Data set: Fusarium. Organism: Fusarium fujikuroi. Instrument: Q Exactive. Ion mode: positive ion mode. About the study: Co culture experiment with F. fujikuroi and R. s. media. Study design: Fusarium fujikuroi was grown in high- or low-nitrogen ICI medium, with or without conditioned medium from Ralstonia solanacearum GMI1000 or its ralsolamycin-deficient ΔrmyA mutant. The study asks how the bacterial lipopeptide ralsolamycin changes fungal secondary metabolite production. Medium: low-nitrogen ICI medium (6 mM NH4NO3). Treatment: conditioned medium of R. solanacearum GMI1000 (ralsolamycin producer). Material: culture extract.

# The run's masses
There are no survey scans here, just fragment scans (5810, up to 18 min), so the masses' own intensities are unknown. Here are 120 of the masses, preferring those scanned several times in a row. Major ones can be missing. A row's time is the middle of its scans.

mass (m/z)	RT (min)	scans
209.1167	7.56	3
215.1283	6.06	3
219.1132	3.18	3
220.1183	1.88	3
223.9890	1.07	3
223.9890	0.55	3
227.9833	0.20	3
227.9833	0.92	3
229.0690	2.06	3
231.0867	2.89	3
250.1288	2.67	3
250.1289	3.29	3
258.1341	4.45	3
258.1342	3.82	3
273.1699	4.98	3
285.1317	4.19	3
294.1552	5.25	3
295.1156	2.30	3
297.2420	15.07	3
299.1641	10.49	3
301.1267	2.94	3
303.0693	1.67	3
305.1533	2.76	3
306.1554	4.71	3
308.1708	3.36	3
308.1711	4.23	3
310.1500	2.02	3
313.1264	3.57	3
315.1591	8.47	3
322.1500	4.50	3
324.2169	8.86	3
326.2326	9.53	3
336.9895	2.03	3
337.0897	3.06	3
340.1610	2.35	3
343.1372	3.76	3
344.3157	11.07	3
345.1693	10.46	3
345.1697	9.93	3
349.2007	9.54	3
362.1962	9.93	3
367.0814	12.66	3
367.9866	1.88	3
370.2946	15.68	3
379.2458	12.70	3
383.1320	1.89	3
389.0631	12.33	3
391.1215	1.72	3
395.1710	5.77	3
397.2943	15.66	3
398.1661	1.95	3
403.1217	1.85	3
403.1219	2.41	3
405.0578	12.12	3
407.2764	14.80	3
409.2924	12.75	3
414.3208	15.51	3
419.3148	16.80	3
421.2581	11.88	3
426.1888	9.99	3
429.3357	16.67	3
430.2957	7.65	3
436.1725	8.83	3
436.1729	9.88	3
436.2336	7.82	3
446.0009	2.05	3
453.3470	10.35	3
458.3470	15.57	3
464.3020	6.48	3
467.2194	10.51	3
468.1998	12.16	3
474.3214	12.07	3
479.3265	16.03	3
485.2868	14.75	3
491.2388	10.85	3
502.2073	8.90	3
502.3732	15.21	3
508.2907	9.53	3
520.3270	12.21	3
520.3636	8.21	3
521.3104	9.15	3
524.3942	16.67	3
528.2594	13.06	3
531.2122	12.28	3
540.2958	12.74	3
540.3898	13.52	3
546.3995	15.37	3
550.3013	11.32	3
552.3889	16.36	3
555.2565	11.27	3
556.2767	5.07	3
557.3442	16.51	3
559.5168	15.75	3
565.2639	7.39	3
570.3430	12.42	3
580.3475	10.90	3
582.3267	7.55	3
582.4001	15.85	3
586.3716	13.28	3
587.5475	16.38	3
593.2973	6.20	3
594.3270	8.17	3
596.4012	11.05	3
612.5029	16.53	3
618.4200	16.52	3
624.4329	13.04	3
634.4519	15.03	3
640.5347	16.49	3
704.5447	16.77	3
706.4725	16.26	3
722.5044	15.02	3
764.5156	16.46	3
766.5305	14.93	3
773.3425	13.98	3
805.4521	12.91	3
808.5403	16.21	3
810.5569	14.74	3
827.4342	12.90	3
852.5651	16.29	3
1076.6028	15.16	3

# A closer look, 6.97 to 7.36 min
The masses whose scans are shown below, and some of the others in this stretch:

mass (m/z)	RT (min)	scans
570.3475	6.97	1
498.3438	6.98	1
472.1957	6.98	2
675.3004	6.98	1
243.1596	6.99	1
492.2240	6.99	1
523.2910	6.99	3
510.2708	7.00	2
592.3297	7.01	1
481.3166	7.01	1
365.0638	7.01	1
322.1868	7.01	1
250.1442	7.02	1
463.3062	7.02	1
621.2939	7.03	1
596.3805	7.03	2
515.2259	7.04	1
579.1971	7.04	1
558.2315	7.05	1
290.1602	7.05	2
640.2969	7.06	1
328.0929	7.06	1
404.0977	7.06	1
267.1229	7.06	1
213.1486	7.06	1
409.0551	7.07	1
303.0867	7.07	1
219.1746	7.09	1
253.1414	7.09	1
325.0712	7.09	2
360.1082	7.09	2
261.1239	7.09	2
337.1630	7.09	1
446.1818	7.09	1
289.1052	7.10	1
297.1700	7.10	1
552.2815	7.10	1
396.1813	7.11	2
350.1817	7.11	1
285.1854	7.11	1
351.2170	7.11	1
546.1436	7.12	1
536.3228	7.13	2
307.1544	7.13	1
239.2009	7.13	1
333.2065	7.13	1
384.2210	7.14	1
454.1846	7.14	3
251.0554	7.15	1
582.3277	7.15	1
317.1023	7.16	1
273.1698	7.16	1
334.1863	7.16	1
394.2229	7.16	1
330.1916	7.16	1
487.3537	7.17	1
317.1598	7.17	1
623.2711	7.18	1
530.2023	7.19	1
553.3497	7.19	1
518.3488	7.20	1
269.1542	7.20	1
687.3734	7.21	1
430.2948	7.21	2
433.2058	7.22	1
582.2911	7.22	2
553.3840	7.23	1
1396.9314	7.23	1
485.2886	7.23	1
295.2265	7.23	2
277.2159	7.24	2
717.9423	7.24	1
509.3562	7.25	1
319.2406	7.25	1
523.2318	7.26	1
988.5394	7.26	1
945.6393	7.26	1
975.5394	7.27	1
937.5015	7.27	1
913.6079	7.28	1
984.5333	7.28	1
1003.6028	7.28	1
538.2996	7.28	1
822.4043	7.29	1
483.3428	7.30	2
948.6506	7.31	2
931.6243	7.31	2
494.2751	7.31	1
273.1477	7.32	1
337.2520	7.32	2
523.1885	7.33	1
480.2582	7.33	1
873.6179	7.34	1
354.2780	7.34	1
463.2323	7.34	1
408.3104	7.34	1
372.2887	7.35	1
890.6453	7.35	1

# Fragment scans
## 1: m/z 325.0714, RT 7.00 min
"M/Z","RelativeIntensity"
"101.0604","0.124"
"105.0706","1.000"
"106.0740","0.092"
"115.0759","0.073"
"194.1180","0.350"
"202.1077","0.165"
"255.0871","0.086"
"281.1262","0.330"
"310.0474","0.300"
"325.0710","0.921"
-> Fragments with one fitting formula: 115.0759 C6H11O2+, 105.0706 C8H9+, 101.0604 C5H9O2+. No formula scored well. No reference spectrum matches.

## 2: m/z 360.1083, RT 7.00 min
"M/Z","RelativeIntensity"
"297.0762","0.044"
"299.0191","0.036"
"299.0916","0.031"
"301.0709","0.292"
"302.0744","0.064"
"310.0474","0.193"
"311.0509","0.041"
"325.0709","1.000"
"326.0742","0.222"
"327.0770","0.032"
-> Ion formula probably C18H18NO7+. (p = 0.64).
Peaks: 297.0762: C17H13O5+; 301.0709: C16H13O6+; 310.0474: C17H10O6+•; 325.0709: C18H13O6+

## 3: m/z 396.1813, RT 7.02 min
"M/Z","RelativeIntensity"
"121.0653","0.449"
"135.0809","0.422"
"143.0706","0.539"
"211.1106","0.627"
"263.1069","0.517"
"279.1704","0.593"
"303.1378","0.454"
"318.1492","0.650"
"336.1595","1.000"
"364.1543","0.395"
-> Likely calcium adduct ion: CaC16H35NO5Cl+. (p = 0.67)

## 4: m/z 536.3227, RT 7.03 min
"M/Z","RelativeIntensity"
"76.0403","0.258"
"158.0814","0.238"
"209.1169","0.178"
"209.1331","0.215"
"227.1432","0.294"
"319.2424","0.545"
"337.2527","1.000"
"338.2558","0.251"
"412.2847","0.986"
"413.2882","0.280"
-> Fragments with one fitting formula: 76.0403 C2H6NO2+. No formula scored well. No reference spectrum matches.

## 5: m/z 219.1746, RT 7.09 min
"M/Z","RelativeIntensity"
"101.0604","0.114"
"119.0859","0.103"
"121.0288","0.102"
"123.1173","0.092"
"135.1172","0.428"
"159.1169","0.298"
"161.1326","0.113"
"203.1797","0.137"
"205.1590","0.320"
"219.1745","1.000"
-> Ion formula probably C15H23O+. (p = 0.78).
Peaks: 119.0859: C9H11+; 123.1173: C9H15+; 135.1172: C10H15+; 159.1169: C12H15+; 161.1326: C12H17+; 205.1590: C14H21O+; 219.1745: C15H23O+ precursor

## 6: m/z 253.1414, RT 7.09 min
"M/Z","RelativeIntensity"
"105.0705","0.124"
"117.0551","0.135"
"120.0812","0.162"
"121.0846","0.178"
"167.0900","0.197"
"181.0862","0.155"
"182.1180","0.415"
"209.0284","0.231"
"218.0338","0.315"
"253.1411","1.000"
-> Fragments with one fitting formula: 120.0812 C8H10N+, 117.0551 C5H9O3+. Commonly read as 120.0812 (phenylalanine immonium), though other structures fit. No formula scored well. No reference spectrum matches.

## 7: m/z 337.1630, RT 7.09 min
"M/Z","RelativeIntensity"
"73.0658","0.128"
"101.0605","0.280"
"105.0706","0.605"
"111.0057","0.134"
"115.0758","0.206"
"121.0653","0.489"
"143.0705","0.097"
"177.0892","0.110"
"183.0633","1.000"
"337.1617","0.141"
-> Fragments with one fitting formula: 115.0758 C6H11O2+, 105.0706 C8H9+, 101.0605 C5H9O2+, 73.0658 C4H9O+. No formula scored well. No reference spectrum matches.

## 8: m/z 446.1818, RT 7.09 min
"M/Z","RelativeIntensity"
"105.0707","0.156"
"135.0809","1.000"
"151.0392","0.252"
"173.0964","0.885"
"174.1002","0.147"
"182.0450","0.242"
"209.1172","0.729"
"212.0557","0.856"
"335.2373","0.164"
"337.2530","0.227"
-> Ion C23H28NO8+, likely [M+H]+ of C23H27NO8; structure open. A better scan would help confirm this. (p = 0.73).
Peaks: 105.0707: C8H9+; 151.0392: C8H7O3+; 173.0964: C12H13O+; 182.0450: C8H8NO4+; 209.1172: C12H17O3+; 212.0557: C9H10NO5+

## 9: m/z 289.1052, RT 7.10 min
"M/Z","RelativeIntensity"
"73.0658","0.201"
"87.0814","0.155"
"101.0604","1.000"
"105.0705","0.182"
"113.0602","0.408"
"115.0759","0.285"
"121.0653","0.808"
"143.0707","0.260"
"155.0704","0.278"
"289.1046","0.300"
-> Ion formula probably C14H18NaO5+. This ion alone may not settle the call. (p = 0.69).
Peaks: 73.0658: C4H9O+; 87.0814: C5H11O+; 101.0604: C5H9O2+; 105.0705: C8H9+; 113.0602: C6H9O2+; 115.0759: C6H11O2+; 143.0707: C7H11O3+; 155.0704: C8H11O3+; 289.1046: C14H18NaO5+ precursor

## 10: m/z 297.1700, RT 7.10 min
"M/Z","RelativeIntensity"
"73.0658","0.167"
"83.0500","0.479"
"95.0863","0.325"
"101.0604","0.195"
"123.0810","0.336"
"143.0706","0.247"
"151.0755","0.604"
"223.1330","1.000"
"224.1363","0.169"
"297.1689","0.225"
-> Tentative formulas, best first: C16H25O5+, score 0.78. Top candidate: [M+H]+ of C16H24O5. If C16H25O5+: assigned ions: 223.1330 C13H19O3+, 151.0755 C9H11O2+, 143.0706 C7H11O3+, 123.0810 C8H11O+, 101.0604 C5H9O2+, 95.0863 C7H11+, 83.0500 C5H7O+, 73.0658 C4H9O+. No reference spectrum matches.

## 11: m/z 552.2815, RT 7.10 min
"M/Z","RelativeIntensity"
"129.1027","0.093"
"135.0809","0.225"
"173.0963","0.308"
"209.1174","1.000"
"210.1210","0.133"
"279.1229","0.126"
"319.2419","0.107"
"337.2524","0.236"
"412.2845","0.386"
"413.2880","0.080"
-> Fragments with one fitting formula: 129.1027 C6H13N2O+. No formula scored well. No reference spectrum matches.

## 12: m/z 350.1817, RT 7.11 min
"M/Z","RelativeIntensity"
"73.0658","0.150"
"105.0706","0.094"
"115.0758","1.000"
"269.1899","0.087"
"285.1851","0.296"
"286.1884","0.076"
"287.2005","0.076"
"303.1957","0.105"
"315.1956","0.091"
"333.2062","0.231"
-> Ion C15H28NO8+, likely [M+NH4]+ of C15H24O8; structure open. A better scan would help confirm this. (p = 0.80).
Peaks: 73.0658: C4H9O+; 105.0706: C8H9+; 115.0758: C6H11O2+

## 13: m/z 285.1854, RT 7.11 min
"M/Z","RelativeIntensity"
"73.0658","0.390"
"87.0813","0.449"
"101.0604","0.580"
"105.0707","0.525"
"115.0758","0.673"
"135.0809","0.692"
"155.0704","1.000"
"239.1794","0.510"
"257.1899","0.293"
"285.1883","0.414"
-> Ion formula probably C19H25O2+. (p = 0.87).
Peaks: 73.0658: C4H9O+; 87.0813: C5H11O+; 101.0604: C5H9O2+; 105.0707: C8H9+; 115.0758: C6H11O2+; 239.1794: C18H23+; 257.1899: C18H25O+; 285.1883: C19H25O2+ precursor

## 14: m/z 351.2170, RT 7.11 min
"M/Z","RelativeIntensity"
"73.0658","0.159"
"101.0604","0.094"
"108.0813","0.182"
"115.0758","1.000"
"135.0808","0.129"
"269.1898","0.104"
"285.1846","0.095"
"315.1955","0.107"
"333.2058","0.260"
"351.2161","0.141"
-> Ion formula C20H31O5+; adduct and structure open. (p = 1.00).
Peaks: 73.0658: C4H9O+; 101.0604: C5H9O2+; 115.0758: C6H11O2+; 269.1898: C19H25O+; 285.1846: C19H25O2+; 315.1955: C20H27O3+; 333.2058: C20H29O4+; 351.2161: C20H31O5+ precursor

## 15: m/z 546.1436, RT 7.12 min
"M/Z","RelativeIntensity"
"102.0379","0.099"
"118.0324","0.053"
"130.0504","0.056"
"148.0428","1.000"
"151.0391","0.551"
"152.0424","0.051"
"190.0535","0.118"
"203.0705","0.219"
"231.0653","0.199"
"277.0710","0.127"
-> Ion formula probably C26H28NO10S+. (p = 0.61).
Peaks: 102.0379: C4H8NS+; 118.0324: C4H8NOS+; 130.0504: C5H8NO3+; 148.0428: C5H10NO2S+; 151.0391: C8H7O3+; 190.0535: C7H12NO3S+; 203.0705: C12H11O3+; 231.0653: C13H11O4+; 277.0710: C14H13O6+

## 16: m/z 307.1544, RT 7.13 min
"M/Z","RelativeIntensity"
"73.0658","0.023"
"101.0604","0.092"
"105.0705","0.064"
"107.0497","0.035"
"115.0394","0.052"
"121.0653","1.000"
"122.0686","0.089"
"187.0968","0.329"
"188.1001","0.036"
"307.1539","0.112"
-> Ion C17H23O5+, likely [M+H]+ of C17H22O5; structure open. (p = 0.83).
Peaks: 101.0604: C5H9O2+; 105.0705: C8H9+; 115.0394: C5H7O3+; 187.0968: C9H15O4+; 307.1539: C17H23O5+ precursor

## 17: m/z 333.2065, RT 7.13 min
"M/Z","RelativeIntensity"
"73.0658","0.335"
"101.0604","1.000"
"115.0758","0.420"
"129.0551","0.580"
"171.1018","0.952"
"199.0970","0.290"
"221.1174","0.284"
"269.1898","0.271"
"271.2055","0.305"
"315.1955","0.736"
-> Ion formula C20H29O4+; adduct and structure open. (p = 1.00).
Peaks: 73.0658: C4H9O+; 101.0604: C5H9O2+; 115.0758: C6H11O2+; 129.0551: C6H9O3+; 171.1018: C9H15O3+; 199.0970: C10H15O4+; 221.1174: C13H17O3+; 269.1898: C19H25O+; 271.2055: C19H27O+; 315.1955: C20H27O3+

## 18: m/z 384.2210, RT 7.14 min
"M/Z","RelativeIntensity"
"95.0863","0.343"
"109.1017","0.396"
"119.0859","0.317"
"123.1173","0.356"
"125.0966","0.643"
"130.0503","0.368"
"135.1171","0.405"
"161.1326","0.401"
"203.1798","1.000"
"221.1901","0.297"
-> Tentative formulas, best first: C20H34NO4S+, score 0.68; C16H34NO9+, score 0.16. If C20H34NO4S+: assigned product ions: 221.1901 C15H25O+, 203.1798 C15H23+, 161.1326 C12H17+, 135.1171 C10H15+, 130.0503 C5H8NO3+, 125.0966 C8H13O+, 123.1173 C9H15+, 119.0859 C9H11+, 109.1017 C8H13+, 95.0863 C7H11+. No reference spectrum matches. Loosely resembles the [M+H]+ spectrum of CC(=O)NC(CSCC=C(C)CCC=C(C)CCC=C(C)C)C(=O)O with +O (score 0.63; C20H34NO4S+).

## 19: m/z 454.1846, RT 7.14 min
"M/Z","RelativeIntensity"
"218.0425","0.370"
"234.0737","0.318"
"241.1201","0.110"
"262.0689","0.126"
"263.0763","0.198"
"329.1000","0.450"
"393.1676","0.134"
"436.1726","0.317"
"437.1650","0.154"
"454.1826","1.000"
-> Likely calcium adduct ion: CaC17H33N3O7Na+. (p = 0.53)

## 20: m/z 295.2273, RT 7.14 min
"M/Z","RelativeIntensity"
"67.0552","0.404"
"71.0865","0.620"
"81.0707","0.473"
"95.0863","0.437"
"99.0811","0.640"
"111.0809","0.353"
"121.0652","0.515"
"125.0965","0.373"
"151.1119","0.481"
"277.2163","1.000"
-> Tentatively the lipid FA 18:3;O (C18H30O3, [M+H]+). (p = 0.53).
Peaks: 67.0552: C5H7+; 71.0865: C5H11+; 81.0707: C6H9+; 95.0863: C7H11+; 99.0811: C6H11O+; 111.0809: C7H11O+; 125.0965: C8H13O+; 151.1119: C10H15O+; 277.2163: C18H29O2+

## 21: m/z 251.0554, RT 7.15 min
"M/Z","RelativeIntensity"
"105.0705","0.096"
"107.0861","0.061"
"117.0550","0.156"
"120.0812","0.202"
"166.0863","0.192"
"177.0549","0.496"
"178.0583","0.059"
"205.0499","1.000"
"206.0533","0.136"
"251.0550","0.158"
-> Neutral losses: CH2O2 to 205.0499, C2H2O3 to 177.0549. Tentative formulas, best first: C12H11O6+, score 0.86; C10H13F2O3S+, score 0.11. Top candidate: [M+H]+ of C12H10O6. If C12H11O6+: assigned ions: 205.0499 C11H9O4+, 177.0549 C10H9O3+, 105.0705 C8H9+. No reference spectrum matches.

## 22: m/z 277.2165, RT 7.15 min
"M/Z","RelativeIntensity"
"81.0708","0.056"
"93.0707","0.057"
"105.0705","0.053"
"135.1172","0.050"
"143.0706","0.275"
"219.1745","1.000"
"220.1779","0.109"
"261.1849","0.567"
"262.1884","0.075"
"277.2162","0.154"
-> Ion formula probably C18H29O2+. (p = 0.77).
Peaks: 81.0708: C6H9+; 93.0707: C7H9+; 105.0705: C8H9+; 135.1172: C10H15+; 219.1745: C15H23O+; 261.1849: C17H25O2+; 277.2162: C18H29O2+ precursor

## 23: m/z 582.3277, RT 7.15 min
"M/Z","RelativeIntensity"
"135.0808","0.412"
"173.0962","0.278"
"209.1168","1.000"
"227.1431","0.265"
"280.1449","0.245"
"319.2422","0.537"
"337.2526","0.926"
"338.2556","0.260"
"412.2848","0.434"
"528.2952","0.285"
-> No formula scored well. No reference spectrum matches. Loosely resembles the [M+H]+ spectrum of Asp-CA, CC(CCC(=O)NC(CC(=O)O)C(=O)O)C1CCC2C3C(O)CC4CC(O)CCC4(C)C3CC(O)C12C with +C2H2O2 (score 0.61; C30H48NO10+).

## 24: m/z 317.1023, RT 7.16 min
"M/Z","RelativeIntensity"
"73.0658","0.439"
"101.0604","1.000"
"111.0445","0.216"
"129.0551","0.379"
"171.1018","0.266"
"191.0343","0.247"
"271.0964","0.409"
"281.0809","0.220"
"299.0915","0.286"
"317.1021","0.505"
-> Ion C17H17O6+, likely [M+H]+ of C17H16O6; structure open. (p = 0.85).
Peaks: 73.0658: C4H9O+; 101.0604: C5H9O2+; 111.0445: C6H7O2+; 129.0551: C6H9O3+; 191.0343: C10H7O4+; 271.0964: C16H15O4+; 281.0809: C17H13O4+; 299.0915: C17H15O5+; 317.1021: C17H17O6+ precursor

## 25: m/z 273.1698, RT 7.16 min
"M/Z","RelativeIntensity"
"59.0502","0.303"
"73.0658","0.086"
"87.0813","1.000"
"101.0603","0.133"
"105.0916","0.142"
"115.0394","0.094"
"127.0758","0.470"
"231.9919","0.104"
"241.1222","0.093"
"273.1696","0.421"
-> Ion formula probably C14H25O5+. This ion alone may not settle the call. (p = 0.66).
Peaks: 59.0502: C3H7O+; 73.0658: C4H9O+; 87.0813: C5H11O+; 101.0603: C5H9O2+; 105.0916: C5H13O2+; 115.0394: C5H7O3+; 127.0758: C7H11O2+; 273.1696: C14H25O5+ precursor

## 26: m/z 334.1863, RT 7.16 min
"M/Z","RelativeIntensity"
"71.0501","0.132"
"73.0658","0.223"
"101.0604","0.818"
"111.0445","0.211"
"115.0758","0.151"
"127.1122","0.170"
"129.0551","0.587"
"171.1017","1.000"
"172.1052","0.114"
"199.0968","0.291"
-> Tentative formulas, best first: C15H28NO7+, score 0.75. If C15H28NO7+: fragments: 199.0968 C10H15O4+, 171.1017 C9H15O3+, 129.0551 C6H9O3+, 127.1122 C8H15O+, 115.0758 C6H11O2+, 111.0445 C6H7O2+, 101.0604 C5H9O2+, 73.0658 C4H9O+, 71.0501 C4H7O+. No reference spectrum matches.

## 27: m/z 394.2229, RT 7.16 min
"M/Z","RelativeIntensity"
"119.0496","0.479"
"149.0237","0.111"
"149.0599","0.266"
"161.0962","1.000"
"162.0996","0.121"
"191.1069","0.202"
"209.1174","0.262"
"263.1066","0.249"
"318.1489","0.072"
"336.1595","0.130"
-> Ion C21H32NO6+, likely [M+NH4]+ of C21H28O6; structure open. (p = 0.92). Likely class: Benzene and substituted derivatives.
Possible structures for C21H28O6 [M+NH4]+ (probability): Bisphenol A bis(2,3-dihydroxypropyl) ether, CC(C)(c1ccc(OCC(O)CO)cc1)c1ccc(OCC(O)CO)cc1 31%; CC(C)(c1ccccc1OCC(O)CO)c1ccccc1OCC(O)CO 4%; not listed 65%
Peaks: 119.0496: C8H7O+; 149.0237: C8H5O3+; 149.0599: C9H9O2+; 161.0962: C11H13O+; 191.1069: C12H15O2+; 209.1174: C12H17O3+; 263.1066: C18H15O2+; 336.1595: C18H24O6+•

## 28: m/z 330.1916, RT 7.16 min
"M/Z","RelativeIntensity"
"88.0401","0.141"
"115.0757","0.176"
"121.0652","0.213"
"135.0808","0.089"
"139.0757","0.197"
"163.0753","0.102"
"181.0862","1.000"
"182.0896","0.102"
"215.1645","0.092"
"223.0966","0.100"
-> Ion C16H28NO6+, likely [M+H]+ of C16H27NO6; structure open. (p = 0.71).
Peaks: 88.0401: C3H6NO2+; 115.0757: C6H11O2+; 139.0757: C8H11O2+; 163.0753: C10H11O2+; 181.0862: C10H13O3+; 215.1645: C12H23O3+

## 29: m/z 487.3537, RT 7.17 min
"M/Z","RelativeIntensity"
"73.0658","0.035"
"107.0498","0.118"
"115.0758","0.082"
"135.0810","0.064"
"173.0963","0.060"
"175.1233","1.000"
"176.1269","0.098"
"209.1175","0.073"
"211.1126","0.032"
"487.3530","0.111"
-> Fragments with one fitting formula: 115.0758 C6H11O2+, 107.0498 C7H7O+. Tentative formulas, best first: C29H47N2O4+, score 0.22. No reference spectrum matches.

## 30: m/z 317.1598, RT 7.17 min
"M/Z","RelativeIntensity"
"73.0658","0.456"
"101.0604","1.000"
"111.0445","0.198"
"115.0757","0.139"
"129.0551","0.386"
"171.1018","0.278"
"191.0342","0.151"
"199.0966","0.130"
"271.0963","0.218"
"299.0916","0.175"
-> Neutral losses: C6H10O4 to 171.1018. Tentative formulas, best first: C15H25O7+, score 0.78; C16H21N4O3+, score 0.10. Top candidate: [M+H]+ of C15H24O7. If C15H25O7+: fragment formulas: 199.0966 C10H15O4+, 171.1018 C9H15O3+, 129.0551 C6H9O3+, 115.0757 C6H11O2+, 111.0445 C6H7O2+, 101.0604 C5H9O2+, 73.0658 C4H9O+. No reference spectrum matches.

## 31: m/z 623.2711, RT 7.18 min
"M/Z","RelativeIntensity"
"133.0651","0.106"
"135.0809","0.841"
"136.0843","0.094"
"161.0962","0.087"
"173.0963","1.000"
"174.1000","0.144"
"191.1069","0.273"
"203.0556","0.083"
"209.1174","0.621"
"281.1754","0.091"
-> No formula scored well. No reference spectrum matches.

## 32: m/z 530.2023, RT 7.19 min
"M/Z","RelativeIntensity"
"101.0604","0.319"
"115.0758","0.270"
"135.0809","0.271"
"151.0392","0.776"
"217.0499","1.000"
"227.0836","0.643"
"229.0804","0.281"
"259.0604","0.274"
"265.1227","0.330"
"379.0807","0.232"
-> Fragments with one fitting formula: 115.0758 C6H11O2+, 101.0604 C5H9O2+. No formula scored well. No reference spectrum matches.

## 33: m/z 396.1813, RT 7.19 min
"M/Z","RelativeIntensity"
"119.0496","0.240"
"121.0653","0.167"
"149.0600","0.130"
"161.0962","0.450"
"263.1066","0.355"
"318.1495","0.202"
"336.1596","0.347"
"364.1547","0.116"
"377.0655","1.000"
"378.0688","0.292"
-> Ion C23H26NO5+, likely [M+H]+ of C23H25NO5; structure open. A better scan would help confirm this. (p = 0.73).
Peaks: 119.0496: C8H7O+; 149.0600: C9H9O2+; 161.0962: C11H13O+; 263.1066: C18H15O2+; 318.1495: C21H20NO2+; 336.1596: C21H22NO3+; 364.1547: C22H22NO4+

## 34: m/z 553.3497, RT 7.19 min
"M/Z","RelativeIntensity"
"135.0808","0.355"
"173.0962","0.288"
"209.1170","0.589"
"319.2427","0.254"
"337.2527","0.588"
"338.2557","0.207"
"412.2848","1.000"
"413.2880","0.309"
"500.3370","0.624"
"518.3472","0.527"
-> Ion formula probably C29H49N2O8+. This ion alone may not settle the call. (p = 0.51).
Peaks: 173.0962: C12H13O+; 209.1170: C12H17O3+; 412.2848: C26H38NO3+; 500.3370: C27H48O8+•

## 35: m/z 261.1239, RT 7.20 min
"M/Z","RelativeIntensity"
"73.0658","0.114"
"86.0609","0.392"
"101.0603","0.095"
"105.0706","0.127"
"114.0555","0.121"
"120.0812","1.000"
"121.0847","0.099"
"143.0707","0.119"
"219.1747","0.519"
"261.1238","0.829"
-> Tentatively cyclo(Phe-4-Hyp), O=C1C(Cc2ccccc2)N=C(O)C2CC(O)CN12 or a related isomer (C14H16N2O3, [M+H]+). (p = 0.53).
Possible structures for C14H16N2O3 [M+H]+ (probability): cyclo(Phe-4-Hyp), O=C1C(Cc2ccccc2)N=C(O)C2CC(O)CN12 16%; cyclo(-L-Phe-D-6-Hyp), O=C1C(Cc2ccccc2)N=C(O)C2(O)CCCN12 7%; not listed 77%
Peaks: 73.0658: C4H9O+; 86.0609: C4H8NO+; 101.0603: C5H9O2+; 105.0706: C8H9+; 114.0555: C5H8NO2+; 120.0812: C8H10N+; 143.0707: C7H11O3+; 261.1238: C14H17N2O3+ precursor

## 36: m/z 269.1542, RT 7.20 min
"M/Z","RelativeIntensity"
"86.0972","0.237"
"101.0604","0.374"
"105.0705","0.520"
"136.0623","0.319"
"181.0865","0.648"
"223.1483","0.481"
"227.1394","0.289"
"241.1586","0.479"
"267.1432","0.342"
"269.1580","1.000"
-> Fragments with one fitting formula: 105.0705 C8H9+, 86.0972 C5H12N+. Commonly read as 86.0972 (leucine or isoleucine immonium), though other structures fit. No formula scored well. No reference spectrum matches.

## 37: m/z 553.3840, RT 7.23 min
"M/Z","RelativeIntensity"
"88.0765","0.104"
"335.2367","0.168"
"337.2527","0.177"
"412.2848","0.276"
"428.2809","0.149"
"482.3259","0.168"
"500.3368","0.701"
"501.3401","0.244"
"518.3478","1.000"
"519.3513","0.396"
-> Ion C30H53N2O7+, likely [M+NH4]+ of C30H49NO7; structure open. (p = 0.91).
Peaks: 88.0765: C4H10NO+; 412.2848: C23H40O6+•; 500.3368: C30H46NO5+; 518.3478: C30H48NO6+

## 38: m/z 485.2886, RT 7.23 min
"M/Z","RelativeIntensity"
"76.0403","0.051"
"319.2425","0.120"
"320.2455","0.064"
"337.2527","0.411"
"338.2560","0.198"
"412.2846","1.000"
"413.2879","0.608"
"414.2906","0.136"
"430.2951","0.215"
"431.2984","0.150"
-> Ion formula C27H42NaO6+; adduct and structure open. This ion alone may not settle the call. (p = 0.92).
Peaks: 319.2425: C24H31+; 412.2846: C23H40O6+•

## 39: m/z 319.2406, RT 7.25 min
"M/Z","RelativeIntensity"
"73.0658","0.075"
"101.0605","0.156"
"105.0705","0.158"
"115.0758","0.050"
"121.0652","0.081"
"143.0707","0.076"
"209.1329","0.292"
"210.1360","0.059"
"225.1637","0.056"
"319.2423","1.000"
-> Ion formula C24H31+; adduct and structure open. Possibly formed in the source. (p = 0.96).
Peaks: 105.0705: C8H9+; 209.1329: C16H17+; 225.1637: C17H21+; 319.2423: C24H31+ precursor

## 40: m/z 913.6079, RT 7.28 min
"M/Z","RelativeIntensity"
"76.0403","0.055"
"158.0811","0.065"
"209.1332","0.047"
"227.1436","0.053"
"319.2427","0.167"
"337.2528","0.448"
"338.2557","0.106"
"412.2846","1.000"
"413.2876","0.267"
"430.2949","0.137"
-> Tentatively CC(CCC(=O)NCC(=O)OC1CCC2(C)C(C1)CC(O)C1C2CC(O)C2(C)C(C(C)CCC(=O)NCC(=O)O)CCC12)C1CCC2C3C(O)CC4CC(O)CCC4(C)C3CC(O)C12C or a related isomer (C52H84N2O11, [M+H]+). (p = 0.53).
Possible structures for C52H84N2O11 [M+H]+ (probability): CC(CCC(=O)NCC(=O)OC1CCC2(C)C(C1)CC(O)C1C2CC(O)C2(C)C(C(C)CCC(=O)NCC(=O)O)CCC12)C1CCC2C3C(O)CC4CC(O)CCC4(C)C3CC(O)C12C 38%; not listed 62%
Peaks: 76.0403: C2H6NO2+; 158.0811: C7H12NO3+; 209.1332: C16H17+; 227.1436: C16H19O+; 319.2427: C24H31+; 337.2528: C24H33O+; 412.2846: C26H38NO3+; 430.2949: C26H40NO4+

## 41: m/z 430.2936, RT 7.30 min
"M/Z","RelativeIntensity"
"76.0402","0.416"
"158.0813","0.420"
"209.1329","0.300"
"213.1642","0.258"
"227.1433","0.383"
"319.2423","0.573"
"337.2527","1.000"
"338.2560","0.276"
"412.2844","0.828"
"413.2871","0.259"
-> Ion formula C26H40NO4+; adduct and structure open. (p = 1.00).
Peaks: 76.0402: C2H6NO2+; 158.0813: C7H12NO3+; 209.1329: C16H17+; 213.1642: C16H21+; 227.1433: C16H19O+; 319.2423: C24H31+; 337.2527: C24H33O+; 412.2844: C26H38NO3+

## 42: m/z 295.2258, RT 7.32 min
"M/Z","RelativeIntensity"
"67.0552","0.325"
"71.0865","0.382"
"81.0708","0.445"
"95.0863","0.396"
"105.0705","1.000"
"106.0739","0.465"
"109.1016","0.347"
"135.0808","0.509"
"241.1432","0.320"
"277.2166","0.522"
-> Ion C18H31O3+, likely [M+H]+ of C18H30O3; structure open. (p = 0.85).
Peaks: 67.0552: C5H7+; 71.0865: C5H11+; 81.0708: C6H9+; 95.0863: C7H11+; 105.0705: C8H9+; 109.1016: C8H13+; 277.2166: C18H29O2+

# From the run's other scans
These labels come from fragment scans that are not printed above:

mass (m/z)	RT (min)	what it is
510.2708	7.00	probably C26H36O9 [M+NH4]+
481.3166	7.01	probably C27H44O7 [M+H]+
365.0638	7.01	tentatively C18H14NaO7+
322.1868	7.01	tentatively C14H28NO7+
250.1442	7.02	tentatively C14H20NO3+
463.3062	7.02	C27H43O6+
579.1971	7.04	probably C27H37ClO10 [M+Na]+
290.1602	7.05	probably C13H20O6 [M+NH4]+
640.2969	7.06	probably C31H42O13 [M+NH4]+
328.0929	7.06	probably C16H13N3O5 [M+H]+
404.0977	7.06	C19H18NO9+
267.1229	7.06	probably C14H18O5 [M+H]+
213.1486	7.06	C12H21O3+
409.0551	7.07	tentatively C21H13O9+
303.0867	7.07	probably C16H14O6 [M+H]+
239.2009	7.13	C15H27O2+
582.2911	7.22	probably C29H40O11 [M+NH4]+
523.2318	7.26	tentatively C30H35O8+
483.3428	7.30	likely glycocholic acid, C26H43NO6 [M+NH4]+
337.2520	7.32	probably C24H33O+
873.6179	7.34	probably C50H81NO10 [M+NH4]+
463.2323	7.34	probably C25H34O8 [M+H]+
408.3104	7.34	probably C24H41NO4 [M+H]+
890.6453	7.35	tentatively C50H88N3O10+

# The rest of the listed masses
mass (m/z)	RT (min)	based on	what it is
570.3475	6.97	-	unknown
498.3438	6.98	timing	probably [M+NH4]+ of the molecule that gives 481.3166 (C27H44O7)
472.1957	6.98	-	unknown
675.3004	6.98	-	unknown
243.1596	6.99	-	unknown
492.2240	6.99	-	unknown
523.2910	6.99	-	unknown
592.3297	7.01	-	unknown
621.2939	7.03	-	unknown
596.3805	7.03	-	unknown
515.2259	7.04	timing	probably [M+Na]+ of the molecule that gives 510.2708 (C26H36O9)
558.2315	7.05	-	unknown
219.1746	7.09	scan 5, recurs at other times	tentatively C15H23O+ (perhaps background, or a peak's tail)
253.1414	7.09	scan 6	unknown
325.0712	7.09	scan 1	unknown
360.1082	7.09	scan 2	tentatively C18H18NO7+
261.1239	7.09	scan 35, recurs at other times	tentatively cyclo(Phe-4-Hyp) or an isomer, C14H16N2O3 [M+H]+ (perhaps background, or a peak's tail)
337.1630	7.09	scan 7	unknown
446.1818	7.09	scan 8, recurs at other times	probably C23H27NO8 [M+H]+ (perhaps background, or a peak's tail)
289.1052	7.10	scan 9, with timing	probably [M+Na]+ of the molecule that gives 267.1229 (C14H18O5)
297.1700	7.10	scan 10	unknown
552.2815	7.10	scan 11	unknown
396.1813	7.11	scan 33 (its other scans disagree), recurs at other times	probably C23H25NO5 [M+H]+ (perhaps background, or a peak's tail)
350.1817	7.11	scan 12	probably C15H24O8 [M+NH4]+
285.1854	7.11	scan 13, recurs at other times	tentatively C19H25O2+ (perhaps background, or a peak's tail)
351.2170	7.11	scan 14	C20H31O5+
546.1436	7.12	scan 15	tentatively C26H28NO10S+
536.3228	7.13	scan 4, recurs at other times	unknown (perhaps background, or a peak's tail)
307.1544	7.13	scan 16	probably C17H22O5 [M+H]+
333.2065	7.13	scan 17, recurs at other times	C20H29O4+ (perhaps background, or a peak's tail)
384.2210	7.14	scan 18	unknown
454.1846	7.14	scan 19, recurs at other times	probably a calcium adduct ion (perhaps background, or a peak's tail)
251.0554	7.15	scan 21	unknown
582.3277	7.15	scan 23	unknown
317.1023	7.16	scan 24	probably C17H16O6 [M+H]+
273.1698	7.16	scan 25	tentatively C14H25O5+
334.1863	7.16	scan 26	unknown
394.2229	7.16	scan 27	probably C21H28O6 [M+NH4]+
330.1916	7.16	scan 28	probably C16H27NO6 [M+H]+
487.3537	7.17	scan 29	unknown
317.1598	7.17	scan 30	unknown
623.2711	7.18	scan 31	unknown
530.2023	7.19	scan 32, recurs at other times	unknown (perhaps background, or a peak's tail)
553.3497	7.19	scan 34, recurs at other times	tentatively C29H49N2O8+ (perhaps background, or a peak's tail)
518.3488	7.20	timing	probably [M+H-H2O]+ of the molecule that gives 553.3840 (C30H49NO7)
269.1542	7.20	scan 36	unknown
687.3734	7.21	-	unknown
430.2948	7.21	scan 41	C26H40NO4+
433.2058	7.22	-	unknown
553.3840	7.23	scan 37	probably C30H49NO7 [M+NH4]+
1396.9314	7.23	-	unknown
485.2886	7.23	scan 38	probably C27H42NaO6+
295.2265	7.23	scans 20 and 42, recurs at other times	tentatively FA 18:3;O, C18H30O3 [M+H]+ (perhaps background, or a peak's tail)
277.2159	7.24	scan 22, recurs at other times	tentatively C18H29O2+ (perhaps background, or a peak's tail)
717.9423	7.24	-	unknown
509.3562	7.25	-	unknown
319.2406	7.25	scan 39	probably C24H31+
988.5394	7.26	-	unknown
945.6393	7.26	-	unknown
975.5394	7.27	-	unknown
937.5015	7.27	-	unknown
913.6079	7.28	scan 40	tentatively CC(CCC(=O)NCC(=O)OC1CCC2(C)C(C1)CC(O)C1C2CC(O)C2(C)C(C(C)CCC(=O)NCC(=O)O)CCC12)C1CCC2C3C(O)CC4CC(O)CCC4(C)C3CC(O)C12C or an isomer, C52H84N2O11 [M+H]+
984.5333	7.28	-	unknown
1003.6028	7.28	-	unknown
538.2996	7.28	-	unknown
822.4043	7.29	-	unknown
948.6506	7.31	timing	probably [2M+NH4]+ of the molecule that gives 483.3428 (likely glycocholic acid)
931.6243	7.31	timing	probably [2M+H]+ of the molecule that gives 483.3428 (likely glycocholic acid)
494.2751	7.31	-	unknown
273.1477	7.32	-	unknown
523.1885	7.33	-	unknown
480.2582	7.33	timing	probably [M+NH4]+ of the molecule that gives 463.2323 (C25H34O8)
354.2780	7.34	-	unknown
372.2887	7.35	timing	probably [M+H-2H2O]+ of the molecule that gives 408.3104 (C24H41NO4)

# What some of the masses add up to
- At 7.00 min, 2 masses probably come from one molecule, C26H36O9: 510.2708 [M+NH4]+ and 515.2259 [M+Na]+.
- At 7.01 min, 2 masses probably come from one molecule, C27H44O7: 481.3166 [M+H]+ and 498.3438 [M+NH4]+.
- At 7.06 min, 2 masses probably come from one molecule, C14H18O5: 267.1229 [M+H]+ and 289.1052 [M+Na]+.
- At 7.23 min, 2 masses probably come from one molecule, C30H49NO7: 553.3840 [M+NH4]+ and 518.3488 [M+H-H2O]+.
- At 7.30 min, 3 masses probably come from one molecule, likely glycocholic acid (C26H43NO6): 483.3428 [M+NH4]+, 931.6243 [2M+H]+ and 948.6506 [2M+NH4]+.
- At 7.34 min, 2 masses probably come from one molecule, C25H34O8: 463.2323 [M+H]+ and 480.2582 [M+NH4]+.
- At 7.34 min, 2 masses probably come from one molecule, C24H41NO4: 408.3104 [M+H]+ and 372.2887 [M+H-2H2O]+.